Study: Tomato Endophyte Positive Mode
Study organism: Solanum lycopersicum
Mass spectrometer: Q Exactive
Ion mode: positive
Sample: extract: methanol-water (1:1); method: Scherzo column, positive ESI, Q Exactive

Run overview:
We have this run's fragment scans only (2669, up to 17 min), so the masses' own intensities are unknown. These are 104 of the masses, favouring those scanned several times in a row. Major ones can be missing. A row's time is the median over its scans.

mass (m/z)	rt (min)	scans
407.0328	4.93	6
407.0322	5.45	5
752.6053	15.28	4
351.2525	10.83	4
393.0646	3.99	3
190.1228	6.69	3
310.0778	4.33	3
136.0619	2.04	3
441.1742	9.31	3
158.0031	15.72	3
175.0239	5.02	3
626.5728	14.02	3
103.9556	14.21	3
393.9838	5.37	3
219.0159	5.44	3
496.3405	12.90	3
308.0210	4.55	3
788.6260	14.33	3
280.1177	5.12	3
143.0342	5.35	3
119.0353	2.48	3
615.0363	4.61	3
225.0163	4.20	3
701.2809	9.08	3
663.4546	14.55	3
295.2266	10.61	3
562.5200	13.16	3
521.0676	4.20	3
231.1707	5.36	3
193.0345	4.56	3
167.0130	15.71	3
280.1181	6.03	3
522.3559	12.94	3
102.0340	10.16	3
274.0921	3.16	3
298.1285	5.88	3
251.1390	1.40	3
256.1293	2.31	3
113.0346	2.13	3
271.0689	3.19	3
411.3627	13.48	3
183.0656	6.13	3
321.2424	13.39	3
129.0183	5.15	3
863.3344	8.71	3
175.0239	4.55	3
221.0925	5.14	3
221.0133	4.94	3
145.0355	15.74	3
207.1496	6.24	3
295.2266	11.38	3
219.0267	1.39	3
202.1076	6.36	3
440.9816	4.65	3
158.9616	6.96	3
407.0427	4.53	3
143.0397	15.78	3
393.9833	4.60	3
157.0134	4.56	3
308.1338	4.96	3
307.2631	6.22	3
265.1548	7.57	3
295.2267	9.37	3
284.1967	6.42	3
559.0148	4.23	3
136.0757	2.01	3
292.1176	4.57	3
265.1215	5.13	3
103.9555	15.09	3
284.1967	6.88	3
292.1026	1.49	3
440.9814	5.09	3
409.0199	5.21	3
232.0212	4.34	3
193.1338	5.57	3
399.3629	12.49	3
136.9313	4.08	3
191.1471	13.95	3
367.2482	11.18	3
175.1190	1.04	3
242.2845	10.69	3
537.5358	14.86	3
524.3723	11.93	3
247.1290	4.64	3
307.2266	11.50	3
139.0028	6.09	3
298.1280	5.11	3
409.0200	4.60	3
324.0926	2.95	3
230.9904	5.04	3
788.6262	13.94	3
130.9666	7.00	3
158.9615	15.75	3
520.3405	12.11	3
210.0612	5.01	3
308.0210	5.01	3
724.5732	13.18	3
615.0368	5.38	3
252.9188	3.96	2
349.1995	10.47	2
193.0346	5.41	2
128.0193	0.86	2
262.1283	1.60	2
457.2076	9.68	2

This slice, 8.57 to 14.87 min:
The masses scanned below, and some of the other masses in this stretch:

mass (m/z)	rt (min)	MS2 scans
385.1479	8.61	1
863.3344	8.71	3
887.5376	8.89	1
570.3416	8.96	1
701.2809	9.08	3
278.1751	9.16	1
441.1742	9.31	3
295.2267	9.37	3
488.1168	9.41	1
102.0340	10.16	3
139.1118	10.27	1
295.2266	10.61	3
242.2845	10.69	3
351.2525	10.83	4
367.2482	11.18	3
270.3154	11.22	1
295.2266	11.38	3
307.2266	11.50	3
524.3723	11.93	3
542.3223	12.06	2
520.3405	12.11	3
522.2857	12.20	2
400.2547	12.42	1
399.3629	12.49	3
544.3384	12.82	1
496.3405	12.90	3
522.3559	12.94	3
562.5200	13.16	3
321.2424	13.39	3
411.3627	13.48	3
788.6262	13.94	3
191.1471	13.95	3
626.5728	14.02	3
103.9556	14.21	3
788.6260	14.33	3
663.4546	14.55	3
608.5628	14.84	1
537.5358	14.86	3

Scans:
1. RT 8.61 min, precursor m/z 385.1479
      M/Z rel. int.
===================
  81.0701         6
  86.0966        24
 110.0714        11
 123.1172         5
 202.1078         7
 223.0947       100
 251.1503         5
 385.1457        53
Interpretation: Mass differences fit C6H10O5 to 223.0947. Small ions: 123.1172 C9H15+, 110.0714 C5H8N3+, 86.0966 C5H12N+, 81.0701 C6H9+. Possible markers: 86.0966 (leucine or isoleucine immonium). Candidate ion formulas, none certain: C14H21N6O7+, score 0.13. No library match.

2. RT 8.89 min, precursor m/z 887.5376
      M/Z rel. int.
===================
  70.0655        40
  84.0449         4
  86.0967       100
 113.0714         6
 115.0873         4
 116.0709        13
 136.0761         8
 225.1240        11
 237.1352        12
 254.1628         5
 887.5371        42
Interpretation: Ion formula probably C43H71N10O10+. (p = 0.69).
Annotated peaks: m/z 887.5371 C43H71N10O10+ precursor; m/z 237.1352 C11H17N4O2+; m/z 225.1240 C11H17N2O3+; m/z 136.0761 C8H10NO+; m/z 116.0709 C5H10NO2+; m/z 115.0873 C5H11N2O+; m/z 113.0714 C5H9N2O+; m/z 86.0967 C5H12N+; m/z 84.0449 C4H6NO+; m/z 70.0655 C4H8N+

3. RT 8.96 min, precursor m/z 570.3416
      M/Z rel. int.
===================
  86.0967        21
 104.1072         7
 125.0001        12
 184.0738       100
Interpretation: Tentatively the lipid LPC 18:1;O3 (C26H52NO10P, [M+H]+). (p = 0.93).
Annotated peaks: m/z 184.0738 C5H15NO4P+; m/z 125.0001 C2H6O4P+; m/z 104.1072 C5H14NO+; m/z 86.0967 C5H12N+

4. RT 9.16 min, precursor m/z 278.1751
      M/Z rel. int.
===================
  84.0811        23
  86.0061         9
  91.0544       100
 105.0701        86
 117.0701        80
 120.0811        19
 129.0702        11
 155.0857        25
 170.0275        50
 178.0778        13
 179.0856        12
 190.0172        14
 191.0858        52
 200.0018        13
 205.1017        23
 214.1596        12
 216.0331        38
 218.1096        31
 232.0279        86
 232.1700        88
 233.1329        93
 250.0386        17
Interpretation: Ion C16H24NO3+, likely [M+H]+ of C16H23NO3; structure open.

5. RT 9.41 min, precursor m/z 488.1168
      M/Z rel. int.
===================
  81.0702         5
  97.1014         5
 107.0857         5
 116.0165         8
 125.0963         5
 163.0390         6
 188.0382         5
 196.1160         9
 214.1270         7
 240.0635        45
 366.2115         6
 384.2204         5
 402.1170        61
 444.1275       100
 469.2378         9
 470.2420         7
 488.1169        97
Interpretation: Ion formula probably C21H23NNaO11+. (p = 0.55).
Annotated peaks: m/z 488.1169 C21H23NNaO11+ precursor; m/z 444.1275 C20H23NNaO9+; m/z 402.1170 C18H21NNaO8+; m/z 240.0635 C12H11NNaO3+; m/z 163.0390 C9H7O3+; m/z 125.0963 C8H13O+; m/z 107.0857 C8H11+; m/z 97.1014 C7H13+; m/z 81.0702 C6H9+

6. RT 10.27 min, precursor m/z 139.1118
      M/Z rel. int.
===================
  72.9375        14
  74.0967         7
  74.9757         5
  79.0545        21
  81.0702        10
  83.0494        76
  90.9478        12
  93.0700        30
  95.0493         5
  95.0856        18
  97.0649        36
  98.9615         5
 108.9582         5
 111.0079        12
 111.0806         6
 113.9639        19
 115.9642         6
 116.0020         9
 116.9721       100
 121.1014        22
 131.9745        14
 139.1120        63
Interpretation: Ion formula C9H15O+; adduct and structure open. (p = 1.00).
Annotated peaks: m/z 139.1120 C9H15O+ precursor; m/z 121.1014 C9H13+; m/z 111.0806 C7H11O+; m/z 97.0649 C6H9O+; m/z 95.0856 C7H11+; m/z 95.0493 C6H7O+; m/z 93.0700 C7H9+; m/z 83.0494 C5H7O+; m/z 81.0702 C6H9+; m/z 79.0545 C6H7+

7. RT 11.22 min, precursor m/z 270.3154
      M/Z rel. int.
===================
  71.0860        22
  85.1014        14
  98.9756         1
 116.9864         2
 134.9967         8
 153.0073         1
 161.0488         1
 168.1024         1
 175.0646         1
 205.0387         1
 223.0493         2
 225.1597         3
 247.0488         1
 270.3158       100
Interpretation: Ion formula C18H40N+; adduct and structure open. (p = 0.98). Class: Organonitrogen compounds. This scan alone may not settle the call.
Annotated peaks: m/z 270.3158 C18H40N+ precursor; m/z 85.1014 C6H13+; m/z 71.0860 C5H11+

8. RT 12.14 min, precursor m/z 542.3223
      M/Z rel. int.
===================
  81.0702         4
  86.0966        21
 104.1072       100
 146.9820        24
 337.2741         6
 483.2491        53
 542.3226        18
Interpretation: Ion C26H50NNaO7P+, likely [M+Na]+ of C26H50NO7P; structure open. (p = 0.94). Class: Glycerophospholipids.
Annotated peaks: m/z 542.3226 C26H50NNaO7P+ precursor; m/z 483.2491 C23H41NaO7P+; m/z 337.2741 C21H37O3+; m/z 146.9820 C2H5NaO4P+; m/z 104.1072 C5H14NO+; m/z 86.0966 C5H12N+; m/z 81.0702 C6H9+

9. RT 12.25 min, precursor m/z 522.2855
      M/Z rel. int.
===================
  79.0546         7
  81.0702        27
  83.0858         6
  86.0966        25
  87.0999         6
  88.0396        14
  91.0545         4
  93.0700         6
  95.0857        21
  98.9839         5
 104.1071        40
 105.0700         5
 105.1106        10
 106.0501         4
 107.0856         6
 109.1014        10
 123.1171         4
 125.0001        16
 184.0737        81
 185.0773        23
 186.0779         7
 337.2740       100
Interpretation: Likely the lipid LPS 18:2 (C24H44NO9P, [M+H]+). (p = 0.83).
Annotated peaks: m/z 337.2740 C21H37O3+; m/z 184.0737 C5H15NO4P+; m/z 125.0001 C2H6O4P+; m/z 123.1171 C9H15+; m/z 109.1014 C8H13+; m/z 107.0856 C8H11+; m/z 106.0501 C3H8NO3+; m/z 105.0700 C8H9+; m/z 104.1071 C5H14NO+; m/z 98.9839 H4O4P+; m/z 95.0857 C7H11+; m/z 93.0700 C7H9+; m/z 91.0545 C7H7+; m/z 88.0396 C3H6NO2+; m/z 86.0966 C5H12N+; m/z 83.0858 C6H11+; m/z 81.0702 C6H9+; m/z 79.0546 C6H7+

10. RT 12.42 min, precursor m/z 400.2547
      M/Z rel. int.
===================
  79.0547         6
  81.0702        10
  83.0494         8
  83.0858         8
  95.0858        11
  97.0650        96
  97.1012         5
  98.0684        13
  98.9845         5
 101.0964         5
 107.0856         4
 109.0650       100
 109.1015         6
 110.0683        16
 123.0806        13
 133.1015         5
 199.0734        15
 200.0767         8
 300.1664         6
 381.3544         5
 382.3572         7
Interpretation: [M+H]+ of C18H39O7P; best candidate, uncertain: Tri(butoxyethyl)phosphate, CCCCOCCOP(=O)(OCCOCCCC)OCCOCCCC. The selected precursor is its M+1 isotope peak. (p = 0.67)

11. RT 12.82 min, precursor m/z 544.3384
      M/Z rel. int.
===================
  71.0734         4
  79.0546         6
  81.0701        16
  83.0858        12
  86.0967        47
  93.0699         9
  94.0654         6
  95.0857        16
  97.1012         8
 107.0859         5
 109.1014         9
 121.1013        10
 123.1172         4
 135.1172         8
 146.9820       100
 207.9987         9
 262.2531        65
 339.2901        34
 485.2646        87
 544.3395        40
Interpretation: Likely the lipid LPC 18:1 (C26H52NO7P, [M+Na]+). (p = 0.86).
Annotated peaks: m/z 544.3395 C26H52NNaO7P+ precursor; m/z 485.2646 C23H43NaO7P+; m/z 339.2901 C21H39O3+; m/z 262.2531 C18H32N+; m/z 207.9987 C3H8NNaO6P+; m/z 146.9820 C2H5NaO4P+; m/z 135.1172 C10H15+; m/z 123.1172 C9H15+; m/z 121.1013 C9H13+; m/z 109.1014 C8H13+; m/z 107.0859 C8H11+; m/z 97.1012 C7H13+; m/z 95.0857 C7H11+; m/z 94.0654 C6H8N+; m/z 93.0699 C7H9+; m/z 86.0967 C5H12N+; m/z 83.0858 C6H11+; m/z 81.0701 C6H9+; m/z 79.0546 C6H7+

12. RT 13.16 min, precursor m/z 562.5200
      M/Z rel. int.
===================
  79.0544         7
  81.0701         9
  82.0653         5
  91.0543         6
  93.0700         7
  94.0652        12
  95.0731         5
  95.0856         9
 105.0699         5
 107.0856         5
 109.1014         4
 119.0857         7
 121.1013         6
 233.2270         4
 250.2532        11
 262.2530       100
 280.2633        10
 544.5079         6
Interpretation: Tentatively the lipid Cer 36:3;O2 (C36H67NO3, [M+H]+). (p = 0.54).
Annotated peaks: m/z 544.5079 C36H66NO2+; m/z 280.2633 C18H34NO+; m/z 262.2530 C18H32N+; m/z 250.2532 C17H32N+; m/z 233.2270 C17H29+; m/z 121.1013 C9H13+; m/z 119.0857 C9H11+; m/z 109.1014 C8H13+; m/z 107.0856 C8H11+; m/z 105.0699 C8H9+; m/z 95.0856 C7H11+; m/z 94.0652 C6H8N+; m/z 93.0700 C7H9+; m/z 91.0543 C7H7+; m/z 82.0653 C5H8N+; m/z 81.0701 C6H9+; m/z 79.0544 C6H7+

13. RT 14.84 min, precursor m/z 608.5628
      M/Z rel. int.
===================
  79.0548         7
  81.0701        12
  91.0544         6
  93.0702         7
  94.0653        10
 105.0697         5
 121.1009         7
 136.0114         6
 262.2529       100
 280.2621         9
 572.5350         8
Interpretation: Tentatively the lipid Cer 38:2;O3 (C38H73NO4, [M+H]+). (p = 0.87).
Annotated peaks: m/z 262.2529 C18H32N+; m/z 121.1009 C9H13+; m/z 105.0697 C8H9+; m/z 94.0653 C6H8N+; m/z 93.0702 C7H9+; m/z 91.0544 C7H7+; m/z 81.0701 C6H9+; m/z 79.0548 C6H7+

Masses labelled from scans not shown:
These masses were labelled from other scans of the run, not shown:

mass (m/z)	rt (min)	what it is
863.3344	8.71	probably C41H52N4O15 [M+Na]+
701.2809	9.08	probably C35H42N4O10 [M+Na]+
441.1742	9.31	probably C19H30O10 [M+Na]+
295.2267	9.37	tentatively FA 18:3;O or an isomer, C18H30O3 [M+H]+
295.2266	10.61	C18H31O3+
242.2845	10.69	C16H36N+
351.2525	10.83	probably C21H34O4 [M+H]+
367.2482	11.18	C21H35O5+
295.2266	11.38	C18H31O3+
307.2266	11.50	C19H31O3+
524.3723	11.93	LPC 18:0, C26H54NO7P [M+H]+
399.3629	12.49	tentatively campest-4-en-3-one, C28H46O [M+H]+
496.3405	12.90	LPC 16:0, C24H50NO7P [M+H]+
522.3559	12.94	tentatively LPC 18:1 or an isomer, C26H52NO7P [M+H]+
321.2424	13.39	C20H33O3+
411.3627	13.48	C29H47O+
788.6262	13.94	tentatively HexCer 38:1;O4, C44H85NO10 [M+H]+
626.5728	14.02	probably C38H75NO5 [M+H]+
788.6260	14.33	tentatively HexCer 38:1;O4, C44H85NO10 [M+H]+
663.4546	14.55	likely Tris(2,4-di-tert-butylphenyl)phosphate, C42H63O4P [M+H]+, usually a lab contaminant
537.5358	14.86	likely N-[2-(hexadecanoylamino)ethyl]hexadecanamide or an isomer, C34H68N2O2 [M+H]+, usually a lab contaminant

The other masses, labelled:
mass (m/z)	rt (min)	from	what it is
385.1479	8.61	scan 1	unknown
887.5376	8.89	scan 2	tentatively C43H71N10O10+
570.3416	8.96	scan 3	tentatively LPC 18:1;O3, C26H52NO10P [M+H]+
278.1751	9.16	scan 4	probably C16H23NO3 [M+H]+
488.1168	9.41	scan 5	tentatively C21H23NNaO11+
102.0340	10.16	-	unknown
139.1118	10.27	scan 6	C9H15O+
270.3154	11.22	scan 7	probably C18H40N+
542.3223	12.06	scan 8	probably C26H50NO7P [M+Na]+
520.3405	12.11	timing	probably [M+H]+ of the molecule that gives 542.3223 (C26H50NO7P)
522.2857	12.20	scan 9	likely LPS 18:2, C24H44NO9P [M+H]+
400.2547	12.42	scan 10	perhaps an isotope peak of C18H40O7P+
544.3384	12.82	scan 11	likely LPC 18:1, C26H52NO7P [M+Na]+
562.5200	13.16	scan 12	tentatively Cer 36:3;O2, C36H67NO3 [M+H]+
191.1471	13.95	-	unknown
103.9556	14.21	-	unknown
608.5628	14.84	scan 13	tentatively Cer 38:2;O3, C38H73NO4 [M+H]+

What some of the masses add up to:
- At 12.06 min, 2 masses probably come from one molecule, C26H50NO7P: 542.3223 [M+Na]+ and 520.3405 [M+H]+.